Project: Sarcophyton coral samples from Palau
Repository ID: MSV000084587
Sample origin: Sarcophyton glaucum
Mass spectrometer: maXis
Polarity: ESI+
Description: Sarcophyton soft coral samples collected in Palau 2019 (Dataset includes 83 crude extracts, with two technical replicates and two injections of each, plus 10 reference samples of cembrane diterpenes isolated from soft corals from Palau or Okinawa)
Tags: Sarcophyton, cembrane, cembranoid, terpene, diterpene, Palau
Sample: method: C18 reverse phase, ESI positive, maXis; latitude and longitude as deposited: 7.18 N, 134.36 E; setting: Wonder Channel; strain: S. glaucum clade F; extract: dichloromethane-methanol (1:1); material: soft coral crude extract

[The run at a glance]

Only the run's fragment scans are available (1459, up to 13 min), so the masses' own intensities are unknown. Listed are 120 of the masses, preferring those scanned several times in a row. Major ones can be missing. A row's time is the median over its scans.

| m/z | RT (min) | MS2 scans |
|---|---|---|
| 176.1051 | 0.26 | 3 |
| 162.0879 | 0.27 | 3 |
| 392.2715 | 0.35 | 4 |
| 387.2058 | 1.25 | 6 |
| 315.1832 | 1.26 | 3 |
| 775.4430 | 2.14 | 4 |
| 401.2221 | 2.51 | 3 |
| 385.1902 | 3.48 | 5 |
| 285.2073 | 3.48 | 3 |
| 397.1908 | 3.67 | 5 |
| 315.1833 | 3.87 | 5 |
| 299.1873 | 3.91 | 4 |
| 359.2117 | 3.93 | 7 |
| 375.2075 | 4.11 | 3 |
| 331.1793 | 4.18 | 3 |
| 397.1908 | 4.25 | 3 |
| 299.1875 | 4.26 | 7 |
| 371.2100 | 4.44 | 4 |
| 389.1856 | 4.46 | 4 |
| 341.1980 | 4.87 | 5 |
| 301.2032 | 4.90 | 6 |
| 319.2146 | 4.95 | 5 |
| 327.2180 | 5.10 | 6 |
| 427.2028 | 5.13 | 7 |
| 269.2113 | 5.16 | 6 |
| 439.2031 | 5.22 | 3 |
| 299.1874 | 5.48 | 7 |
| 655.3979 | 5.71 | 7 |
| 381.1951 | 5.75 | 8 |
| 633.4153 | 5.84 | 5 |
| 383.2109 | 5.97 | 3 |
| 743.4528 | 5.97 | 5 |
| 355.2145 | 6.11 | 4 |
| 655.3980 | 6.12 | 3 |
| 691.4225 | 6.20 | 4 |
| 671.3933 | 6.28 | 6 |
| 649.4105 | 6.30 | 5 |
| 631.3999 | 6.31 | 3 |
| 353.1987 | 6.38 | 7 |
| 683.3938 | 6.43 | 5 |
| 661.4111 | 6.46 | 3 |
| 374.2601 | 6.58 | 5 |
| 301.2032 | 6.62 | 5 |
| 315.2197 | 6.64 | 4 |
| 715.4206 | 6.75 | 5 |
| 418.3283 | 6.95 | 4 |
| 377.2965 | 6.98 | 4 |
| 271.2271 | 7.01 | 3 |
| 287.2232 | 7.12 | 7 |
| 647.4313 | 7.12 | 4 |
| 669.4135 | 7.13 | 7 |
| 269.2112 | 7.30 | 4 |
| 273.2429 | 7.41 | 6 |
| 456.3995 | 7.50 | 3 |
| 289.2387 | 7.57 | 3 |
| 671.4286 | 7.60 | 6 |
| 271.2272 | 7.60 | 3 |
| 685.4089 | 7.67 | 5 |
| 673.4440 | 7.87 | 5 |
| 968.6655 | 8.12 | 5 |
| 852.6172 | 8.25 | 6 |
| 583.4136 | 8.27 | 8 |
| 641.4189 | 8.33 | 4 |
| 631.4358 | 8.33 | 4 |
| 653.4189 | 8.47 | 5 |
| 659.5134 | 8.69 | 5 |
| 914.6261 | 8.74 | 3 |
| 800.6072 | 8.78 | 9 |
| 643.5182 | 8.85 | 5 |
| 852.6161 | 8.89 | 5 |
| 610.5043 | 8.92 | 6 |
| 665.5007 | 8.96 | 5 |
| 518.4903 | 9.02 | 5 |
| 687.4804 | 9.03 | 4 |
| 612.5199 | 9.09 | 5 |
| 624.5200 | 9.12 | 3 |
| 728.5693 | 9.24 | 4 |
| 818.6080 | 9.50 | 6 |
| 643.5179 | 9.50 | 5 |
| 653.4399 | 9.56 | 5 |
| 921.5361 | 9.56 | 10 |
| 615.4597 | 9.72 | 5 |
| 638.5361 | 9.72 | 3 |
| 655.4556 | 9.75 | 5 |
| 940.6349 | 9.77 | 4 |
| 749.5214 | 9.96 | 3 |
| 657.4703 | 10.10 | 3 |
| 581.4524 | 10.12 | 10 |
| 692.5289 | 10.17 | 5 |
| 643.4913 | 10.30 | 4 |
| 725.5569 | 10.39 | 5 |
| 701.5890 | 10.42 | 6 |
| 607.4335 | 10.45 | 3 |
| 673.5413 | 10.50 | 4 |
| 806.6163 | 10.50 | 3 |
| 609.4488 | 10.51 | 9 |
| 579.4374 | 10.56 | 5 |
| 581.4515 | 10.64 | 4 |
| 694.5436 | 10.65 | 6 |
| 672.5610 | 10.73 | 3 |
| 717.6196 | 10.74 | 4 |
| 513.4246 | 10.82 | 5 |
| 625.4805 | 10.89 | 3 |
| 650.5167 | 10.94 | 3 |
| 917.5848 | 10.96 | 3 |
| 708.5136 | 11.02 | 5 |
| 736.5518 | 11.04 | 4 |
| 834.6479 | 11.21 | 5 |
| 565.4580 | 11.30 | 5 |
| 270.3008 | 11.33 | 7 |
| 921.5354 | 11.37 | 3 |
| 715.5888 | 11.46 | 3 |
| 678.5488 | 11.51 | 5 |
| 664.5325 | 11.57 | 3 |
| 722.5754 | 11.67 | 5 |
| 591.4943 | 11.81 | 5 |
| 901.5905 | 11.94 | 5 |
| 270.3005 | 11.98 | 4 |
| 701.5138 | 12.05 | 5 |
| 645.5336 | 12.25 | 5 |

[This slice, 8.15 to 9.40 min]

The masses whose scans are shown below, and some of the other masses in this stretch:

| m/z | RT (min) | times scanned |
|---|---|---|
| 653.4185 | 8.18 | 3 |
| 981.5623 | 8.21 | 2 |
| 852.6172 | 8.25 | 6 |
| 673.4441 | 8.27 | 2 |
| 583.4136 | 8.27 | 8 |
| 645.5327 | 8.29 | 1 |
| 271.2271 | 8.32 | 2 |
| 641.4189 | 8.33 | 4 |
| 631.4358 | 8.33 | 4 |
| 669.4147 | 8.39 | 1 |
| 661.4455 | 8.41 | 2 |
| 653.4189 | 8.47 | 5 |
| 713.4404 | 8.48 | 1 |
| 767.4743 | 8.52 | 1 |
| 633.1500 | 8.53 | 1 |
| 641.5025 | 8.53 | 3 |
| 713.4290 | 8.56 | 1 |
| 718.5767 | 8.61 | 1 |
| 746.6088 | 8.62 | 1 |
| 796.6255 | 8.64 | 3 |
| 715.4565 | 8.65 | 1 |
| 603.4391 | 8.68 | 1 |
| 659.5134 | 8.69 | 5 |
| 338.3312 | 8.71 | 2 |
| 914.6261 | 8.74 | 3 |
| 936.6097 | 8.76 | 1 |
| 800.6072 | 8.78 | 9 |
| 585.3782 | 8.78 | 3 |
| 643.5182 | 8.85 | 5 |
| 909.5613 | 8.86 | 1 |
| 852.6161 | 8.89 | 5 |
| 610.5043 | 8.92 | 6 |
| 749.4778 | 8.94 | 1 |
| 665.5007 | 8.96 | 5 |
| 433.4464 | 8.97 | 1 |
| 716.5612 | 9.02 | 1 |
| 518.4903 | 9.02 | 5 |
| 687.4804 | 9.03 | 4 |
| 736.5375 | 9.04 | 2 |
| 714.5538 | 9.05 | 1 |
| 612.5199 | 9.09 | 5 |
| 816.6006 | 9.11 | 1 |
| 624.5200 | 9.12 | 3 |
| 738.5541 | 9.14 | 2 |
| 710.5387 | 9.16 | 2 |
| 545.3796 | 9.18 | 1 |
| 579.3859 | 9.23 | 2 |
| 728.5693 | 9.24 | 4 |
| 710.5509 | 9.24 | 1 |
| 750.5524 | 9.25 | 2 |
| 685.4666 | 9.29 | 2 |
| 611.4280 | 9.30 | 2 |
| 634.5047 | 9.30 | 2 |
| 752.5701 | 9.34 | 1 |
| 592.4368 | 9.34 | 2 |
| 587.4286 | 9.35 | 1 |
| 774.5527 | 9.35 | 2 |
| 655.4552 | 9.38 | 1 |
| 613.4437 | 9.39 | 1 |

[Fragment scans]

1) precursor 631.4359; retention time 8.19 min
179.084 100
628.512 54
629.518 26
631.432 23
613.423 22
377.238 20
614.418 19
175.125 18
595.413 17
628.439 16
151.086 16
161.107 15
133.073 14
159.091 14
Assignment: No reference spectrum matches. Formula: undetermined. Precursor loses H2O to 613.423, 2 H2O to 595.413. Small ions: 161.107 C10H13N2+.

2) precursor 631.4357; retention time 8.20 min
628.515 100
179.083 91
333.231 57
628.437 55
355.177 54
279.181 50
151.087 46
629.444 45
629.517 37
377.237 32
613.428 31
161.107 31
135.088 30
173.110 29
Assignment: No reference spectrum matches. Formula: undetermined. Small ions: 161.107 C10H13N2+.

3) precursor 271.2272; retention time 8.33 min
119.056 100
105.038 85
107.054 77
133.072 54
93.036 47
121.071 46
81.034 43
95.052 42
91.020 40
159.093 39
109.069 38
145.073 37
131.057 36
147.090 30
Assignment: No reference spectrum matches. Formula: undetermined.

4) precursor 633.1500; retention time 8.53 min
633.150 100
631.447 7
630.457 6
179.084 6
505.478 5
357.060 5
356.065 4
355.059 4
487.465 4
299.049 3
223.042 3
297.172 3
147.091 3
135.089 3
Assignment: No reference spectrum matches. Formula: undetermined.

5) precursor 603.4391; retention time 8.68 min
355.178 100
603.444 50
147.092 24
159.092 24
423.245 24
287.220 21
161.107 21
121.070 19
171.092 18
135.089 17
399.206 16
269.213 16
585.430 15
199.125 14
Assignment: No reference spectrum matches. Formula: undetermined. Small ions: 171.092 C11H11N2+, 161.107 C10H13N2+.

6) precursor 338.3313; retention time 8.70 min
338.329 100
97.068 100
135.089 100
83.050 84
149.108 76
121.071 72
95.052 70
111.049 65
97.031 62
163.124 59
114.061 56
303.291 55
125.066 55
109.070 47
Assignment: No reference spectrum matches. Formula: undetermined.

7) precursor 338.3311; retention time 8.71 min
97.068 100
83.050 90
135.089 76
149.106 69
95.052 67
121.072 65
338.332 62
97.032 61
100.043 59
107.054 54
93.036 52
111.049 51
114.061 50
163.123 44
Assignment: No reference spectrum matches. Formula: undetermined.

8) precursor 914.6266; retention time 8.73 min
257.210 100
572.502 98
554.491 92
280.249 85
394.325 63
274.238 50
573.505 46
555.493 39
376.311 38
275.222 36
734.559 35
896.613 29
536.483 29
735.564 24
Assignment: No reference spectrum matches. Formula: undetermined. Precursor loses H2O to 896.613.

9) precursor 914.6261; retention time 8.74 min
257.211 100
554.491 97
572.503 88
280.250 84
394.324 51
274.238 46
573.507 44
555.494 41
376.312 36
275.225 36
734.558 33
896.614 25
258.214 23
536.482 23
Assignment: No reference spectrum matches. Formula: undetermined. Precursor loses H2O to 896.614.

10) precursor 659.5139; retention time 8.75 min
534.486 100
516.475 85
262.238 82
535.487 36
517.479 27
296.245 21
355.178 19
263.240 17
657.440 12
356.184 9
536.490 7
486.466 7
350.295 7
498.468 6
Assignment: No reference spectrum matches. Tentative formulas, best first: C36H72N2O6P+ 0.41.

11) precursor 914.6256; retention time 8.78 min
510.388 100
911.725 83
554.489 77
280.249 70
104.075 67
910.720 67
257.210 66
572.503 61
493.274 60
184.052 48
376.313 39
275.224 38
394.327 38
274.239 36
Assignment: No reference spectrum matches. Formula: undetermined.

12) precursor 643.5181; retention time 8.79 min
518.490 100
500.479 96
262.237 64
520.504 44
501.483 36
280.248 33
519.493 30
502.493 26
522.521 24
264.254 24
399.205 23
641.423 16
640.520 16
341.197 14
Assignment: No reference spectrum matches. Formula: undetermined.

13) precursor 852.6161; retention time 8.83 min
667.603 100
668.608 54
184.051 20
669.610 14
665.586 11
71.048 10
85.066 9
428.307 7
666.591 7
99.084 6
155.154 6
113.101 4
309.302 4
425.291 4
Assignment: Ion formula probably C48H87NO9P+. Confidence 0.52.
Assigned peaks: 667.603 = C45H79O3+ (C3H8NO6P lost); 668.608 = C45H80O3+•

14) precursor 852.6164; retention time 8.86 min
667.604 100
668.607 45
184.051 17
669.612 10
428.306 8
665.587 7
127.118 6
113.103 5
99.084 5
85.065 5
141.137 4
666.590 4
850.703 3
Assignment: Ion formula probably C48H87NO9P+. Confidence 0.52.
Assigned peaks: 85.065 = C5H9O+; 665.587 = C45H77O3+ (C3H10NO6P lost); 667.604 = C45H79O3+ (C3H8NO6P lost)

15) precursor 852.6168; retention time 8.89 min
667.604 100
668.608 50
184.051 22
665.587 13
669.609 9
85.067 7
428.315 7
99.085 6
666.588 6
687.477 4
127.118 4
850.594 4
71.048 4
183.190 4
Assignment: Ion formula probably C48H87NO9P+. Confidence 0.52.
Assigned peaks: 665.587 = C45H77O3+ (C3H10NO6P lost); 667.604 = C45H79O3+ (C3H8NO6P lost); 668.608 = C45H80O3+•

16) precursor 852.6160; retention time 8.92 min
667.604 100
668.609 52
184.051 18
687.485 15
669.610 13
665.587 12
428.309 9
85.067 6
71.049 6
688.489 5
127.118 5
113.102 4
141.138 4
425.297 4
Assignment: Ion formula probably C48H87NO9P+. Confidence 0.52.
Assigned peaks: 71.049 = C4H7O+; 184.051 = C12H8O2+•; 667.604 = C45H79O3+ (C3H8NO6P lost); 668.609 = C41H83NO3P+ (C7H4O6 lost)

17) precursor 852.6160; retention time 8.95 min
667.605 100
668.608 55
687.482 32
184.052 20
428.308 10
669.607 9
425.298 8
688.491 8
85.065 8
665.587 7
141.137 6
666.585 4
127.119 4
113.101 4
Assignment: Ion formula probably C48H87NO9P+. Confidence 0.52.
Assigned peaks: 85.065 = C5H9O+; 665.587 = C45H77O3+ (C3H10NO6P lost); 667.605 = C45H79O3+ (C3H8NO6P lost); 688.491 = C37H71NO8P+ (C11H16O lost)

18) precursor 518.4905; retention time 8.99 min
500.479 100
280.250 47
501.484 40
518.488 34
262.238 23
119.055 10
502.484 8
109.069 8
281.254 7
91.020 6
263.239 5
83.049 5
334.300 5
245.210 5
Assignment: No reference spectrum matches. Formula: undetermined. Precursor loses H2O to 500.479. Small ions: 83.049 C5H7O+.

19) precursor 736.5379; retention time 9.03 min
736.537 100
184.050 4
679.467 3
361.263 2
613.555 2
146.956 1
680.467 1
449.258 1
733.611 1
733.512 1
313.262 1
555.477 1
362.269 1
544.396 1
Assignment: Ion formula probably C40H75NNaO9+. This ion alone may not settle the call.

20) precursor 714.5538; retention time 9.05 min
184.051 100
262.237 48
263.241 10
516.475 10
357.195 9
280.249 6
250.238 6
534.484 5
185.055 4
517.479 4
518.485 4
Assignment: Likely the lipid HexCer 34:2;O3 (C40H75NO9, [M+H]+). Confidence 0.75.
Assigned peaks: 184.051 = C12H8O2+•; 262.237 = C14H32NO3+

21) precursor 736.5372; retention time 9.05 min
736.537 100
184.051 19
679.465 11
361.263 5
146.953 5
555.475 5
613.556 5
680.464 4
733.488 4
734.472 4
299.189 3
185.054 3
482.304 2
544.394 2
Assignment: Elutes with scan 20, and together they fit one molecule, C40H75NO9, as [M+H]+ there and [M+Na]+ here. The ion is then C40H75NNaO9+.

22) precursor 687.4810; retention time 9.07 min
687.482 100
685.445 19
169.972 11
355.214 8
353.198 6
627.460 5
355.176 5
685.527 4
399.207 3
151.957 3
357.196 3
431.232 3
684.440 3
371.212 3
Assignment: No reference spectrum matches. Formula: undetermined. Precursor loses C2H4O2 to 627.460.

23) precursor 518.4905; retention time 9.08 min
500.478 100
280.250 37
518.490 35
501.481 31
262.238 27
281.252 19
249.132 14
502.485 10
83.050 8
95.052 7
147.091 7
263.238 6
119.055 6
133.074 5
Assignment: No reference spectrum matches. Formula: undetermined. Precursor loses H2O to 500.478. Small ions: 83.050 C5H7O+.

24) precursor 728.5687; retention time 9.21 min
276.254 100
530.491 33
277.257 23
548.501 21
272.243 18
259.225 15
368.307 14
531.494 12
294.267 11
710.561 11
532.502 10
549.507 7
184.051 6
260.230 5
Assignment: Ion formula probably C41H78NO9+. This scan alone may not settle the call.

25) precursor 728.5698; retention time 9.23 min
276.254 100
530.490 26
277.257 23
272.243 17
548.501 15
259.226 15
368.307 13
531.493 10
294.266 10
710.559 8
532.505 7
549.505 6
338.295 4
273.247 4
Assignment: Likely the lipid HexCer 35:2;O3 (C41H77NO9, [M+H]+). This scan alone may not settle the call. Confidence 0.84.
Assigned peaks: 259.226 = C15H31O3+; 276.254 = C15H34NO3+; 368.307 = C26H40O+•; 710.559 = C41H76NO8+ (H2O lost)

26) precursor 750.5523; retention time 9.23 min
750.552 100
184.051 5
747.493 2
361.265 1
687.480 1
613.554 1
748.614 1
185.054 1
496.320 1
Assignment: Comes out with scan 25, and the two masses fit one molecule, C41H77NO9, as [M+H]+ there and [M+Na]+ here. Likely the lipid HexCer 35:2;O3 (C41H77NO9, [M+Na]+). This ion alone may not settle the call. Confidence 0.74.
Assigned peaks: 184.051 = C12H8O2+•; 613.554 = C39H74NaO3+ (C2H3NO6 lost); 750.552 = precursor

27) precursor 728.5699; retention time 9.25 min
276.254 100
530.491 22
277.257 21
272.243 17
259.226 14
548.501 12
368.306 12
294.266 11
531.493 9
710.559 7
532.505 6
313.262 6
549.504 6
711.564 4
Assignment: Likely the lipid HexCer 35:2;O3 (C41H77NO9, [M+H]+). This scan alone may not settle the call. Confidence 0.84.
Assigned peaks: 259.226 = C15H31O3+; 276.254 = C15H34NO3+; 368.306 = C26H40O+•

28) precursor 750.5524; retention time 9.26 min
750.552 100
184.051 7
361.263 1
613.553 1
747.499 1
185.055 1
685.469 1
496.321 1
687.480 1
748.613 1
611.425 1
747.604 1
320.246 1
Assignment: Elutes with scan 25, and together they fit one molecule, C41H77NO9, as [M+H]+ there and [M+Na]+ here. Likely the lipid HexCer 35:2;O3 (C41H77NO9, [M+Na]+). This ion alone may not settle the call. Confidence 0.80.
Assigned peaks: 184.051 = C12H8O2+•; 613.553 = C39H74NaO3+ (C2H3NO6 lost); 750.552 = precursor

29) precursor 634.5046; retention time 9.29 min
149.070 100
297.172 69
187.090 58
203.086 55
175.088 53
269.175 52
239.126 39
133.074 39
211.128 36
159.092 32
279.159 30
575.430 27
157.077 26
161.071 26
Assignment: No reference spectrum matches. Formula: undetermined. Precursor loses C3H9N to 575.430. Small ions: 159.092 C10H11N2+.

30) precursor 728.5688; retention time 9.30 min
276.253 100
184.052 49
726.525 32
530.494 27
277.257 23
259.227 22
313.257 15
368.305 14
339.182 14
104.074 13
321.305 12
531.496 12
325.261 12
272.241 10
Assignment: Likely the lipid HexCer 35:2;O3 (C41H77NO9, [M+H]+). Confidence 0.86.
Assigned peaks: 184.052 = C12H8O2+•; 259.227 = C15H31O3+; 276.253 = C15H34NO3+; 339.182 = C21H25NO3+•; 530.494 = C35H64NO2+ (C6H14O7 lost)

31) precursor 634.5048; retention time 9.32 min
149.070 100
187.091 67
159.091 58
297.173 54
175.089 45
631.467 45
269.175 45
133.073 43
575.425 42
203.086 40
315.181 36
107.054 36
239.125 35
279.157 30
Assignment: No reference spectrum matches. Formula: undetermined. Small ions: 159.091 C10H11N2+.

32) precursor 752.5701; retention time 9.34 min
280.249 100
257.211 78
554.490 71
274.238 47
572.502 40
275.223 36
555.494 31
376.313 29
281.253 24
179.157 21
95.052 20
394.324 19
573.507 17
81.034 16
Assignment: Ion formula probably C43H78NO9+. This ion alone may not settle the call. Confidence 0.66.
Assigned peaks: 81.034 = C5H5O+; 257.211 = C15H29O3+; 274.238 = C15H32NO3+; 275.223 = C15H31O4+; 376.313 = C28H40+•; 394.324 = C28H42O+•; 572.502 = C37H66NO3+ (C6H12O6 lost)

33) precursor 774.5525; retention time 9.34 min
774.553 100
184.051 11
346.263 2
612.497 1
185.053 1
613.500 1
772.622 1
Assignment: Ion formula probably C43H77NNaO9+. This scan alone may not settle the call.

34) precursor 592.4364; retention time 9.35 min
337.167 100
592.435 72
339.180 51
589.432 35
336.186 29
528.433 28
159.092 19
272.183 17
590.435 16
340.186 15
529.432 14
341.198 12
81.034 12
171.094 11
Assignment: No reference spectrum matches. Formula: undetermined. Small ions: 159.092 C10H11N2+, 81.034 C5H5O+.

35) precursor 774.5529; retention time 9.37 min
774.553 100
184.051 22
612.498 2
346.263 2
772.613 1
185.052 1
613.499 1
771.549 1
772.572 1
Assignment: Likely the lipid HexCer 37:4;O3 (C43H77NO9, [M+Na]+). This scan alone may not settle the call. Confidence 0.74.
Assigned peaks: 184.051 = C12H8O2+•; 774.553 = precursor

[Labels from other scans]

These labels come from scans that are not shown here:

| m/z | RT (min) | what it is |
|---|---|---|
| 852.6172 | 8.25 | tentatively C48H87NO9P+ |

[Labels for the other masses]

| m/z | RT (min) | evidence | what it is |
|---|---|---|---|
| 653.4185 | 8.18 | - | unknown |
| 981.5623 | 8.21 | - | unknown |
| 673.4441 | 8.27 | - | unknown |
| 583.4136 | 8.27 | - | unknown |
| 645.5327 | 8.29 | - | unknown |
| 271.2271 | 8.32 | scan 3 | unknown |
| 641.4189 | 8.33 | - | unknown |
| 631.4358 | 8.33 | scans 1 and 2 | unknown |
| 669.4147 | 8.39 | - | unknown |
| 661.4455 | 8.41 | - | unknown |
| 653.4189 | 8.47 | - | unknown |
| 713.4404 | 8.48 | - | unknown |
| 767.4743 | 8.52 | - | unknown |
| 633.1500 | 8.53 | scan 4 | unknown |
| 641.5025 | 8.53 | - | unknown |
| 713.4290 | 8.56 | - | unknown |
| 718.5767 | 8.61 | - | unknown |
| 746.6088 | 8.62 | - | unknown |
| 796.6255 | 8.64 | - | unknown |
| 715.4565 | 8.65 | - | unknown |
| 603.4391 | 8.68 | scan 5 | unknown |
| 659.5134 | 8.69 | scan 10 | unknown |
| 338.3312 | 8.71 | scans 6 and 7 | unknown |
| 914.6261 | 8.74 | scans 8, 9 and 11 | unknown |
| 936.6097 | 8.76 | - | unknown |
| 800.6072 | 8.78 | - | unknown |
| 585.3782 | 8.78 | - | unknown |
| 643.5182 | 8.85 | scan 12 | unknown |
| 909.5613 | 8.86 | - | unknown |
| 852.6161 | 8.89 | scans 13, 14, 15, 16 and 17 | tentatively C48H87NO9P+ |
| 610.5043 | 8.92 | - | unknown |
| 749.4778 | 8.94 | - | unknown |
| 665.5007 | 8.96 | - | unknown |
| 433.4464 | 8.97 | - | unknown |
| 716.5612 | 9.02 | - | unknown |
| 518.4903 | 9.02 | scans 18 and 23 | unknown |
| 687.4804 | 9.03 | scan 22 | unknown |
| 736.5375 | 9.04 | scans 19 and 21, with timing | probably [M+Na]+ of the molecule that gives 714.5538 (likely HexCer 34:2;O3) |
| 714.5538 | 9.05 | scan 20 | likely HexCer 34:2;O3, C40H75NO9 [M+H]+ |
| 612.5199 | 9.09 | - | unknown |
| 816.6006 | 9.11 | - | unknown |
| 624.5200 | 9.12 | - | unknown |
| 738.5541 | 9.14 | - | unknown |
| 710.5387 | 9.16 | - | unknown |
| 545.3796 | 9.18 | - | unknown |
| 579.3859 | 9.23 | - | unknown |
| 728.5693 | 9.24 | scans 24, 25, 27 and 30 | likely HexCer 35:2;O3, C41H77NO9 [M+H]+ |
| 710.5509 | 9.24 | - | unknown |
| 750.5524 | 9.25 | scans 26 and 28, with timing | probably [M+Na]+ of the molecule that gives 728.5693 (likely HexCer 35:2;O3) |
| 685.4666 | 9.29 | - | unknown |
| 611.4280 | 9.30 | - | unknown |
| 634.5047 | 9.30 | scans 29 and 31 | unknown |
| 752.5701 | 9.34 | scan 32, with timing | probably [M+H]+ of the molecule that gives 774.5527 (likely HexCer 37:4;O3) |
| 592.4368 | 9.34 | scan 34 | unknown |
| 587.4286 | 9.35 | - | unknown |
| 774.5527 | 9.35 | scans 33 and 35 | likely HexCer 37:4;O3, C43H77NO9 [M+Na]+ |
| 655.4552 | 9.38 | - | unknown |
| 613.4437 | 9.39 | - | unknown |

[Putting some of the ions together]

- At 9.05 min, 2 masses probably come from one molecule, likely HexCer 34:2;O3 (C40H75NO9): 714.5538 [M+H]+ and 736.5375 [M+Na]+.
- At 9.24 min, 2 masses probably come from one molecule, likely HexCer 35:2;O3 (C41H77NO9): 728.5693 [M+H]+ and 750.5524 [M+Na]+.
- At 9.35 min, 2 masses probably come from one molecule, likely HexCer 37:4;O3 (C43H77NO9): 774.5527 [M+Na]+ and 752.5701 [M+H]+.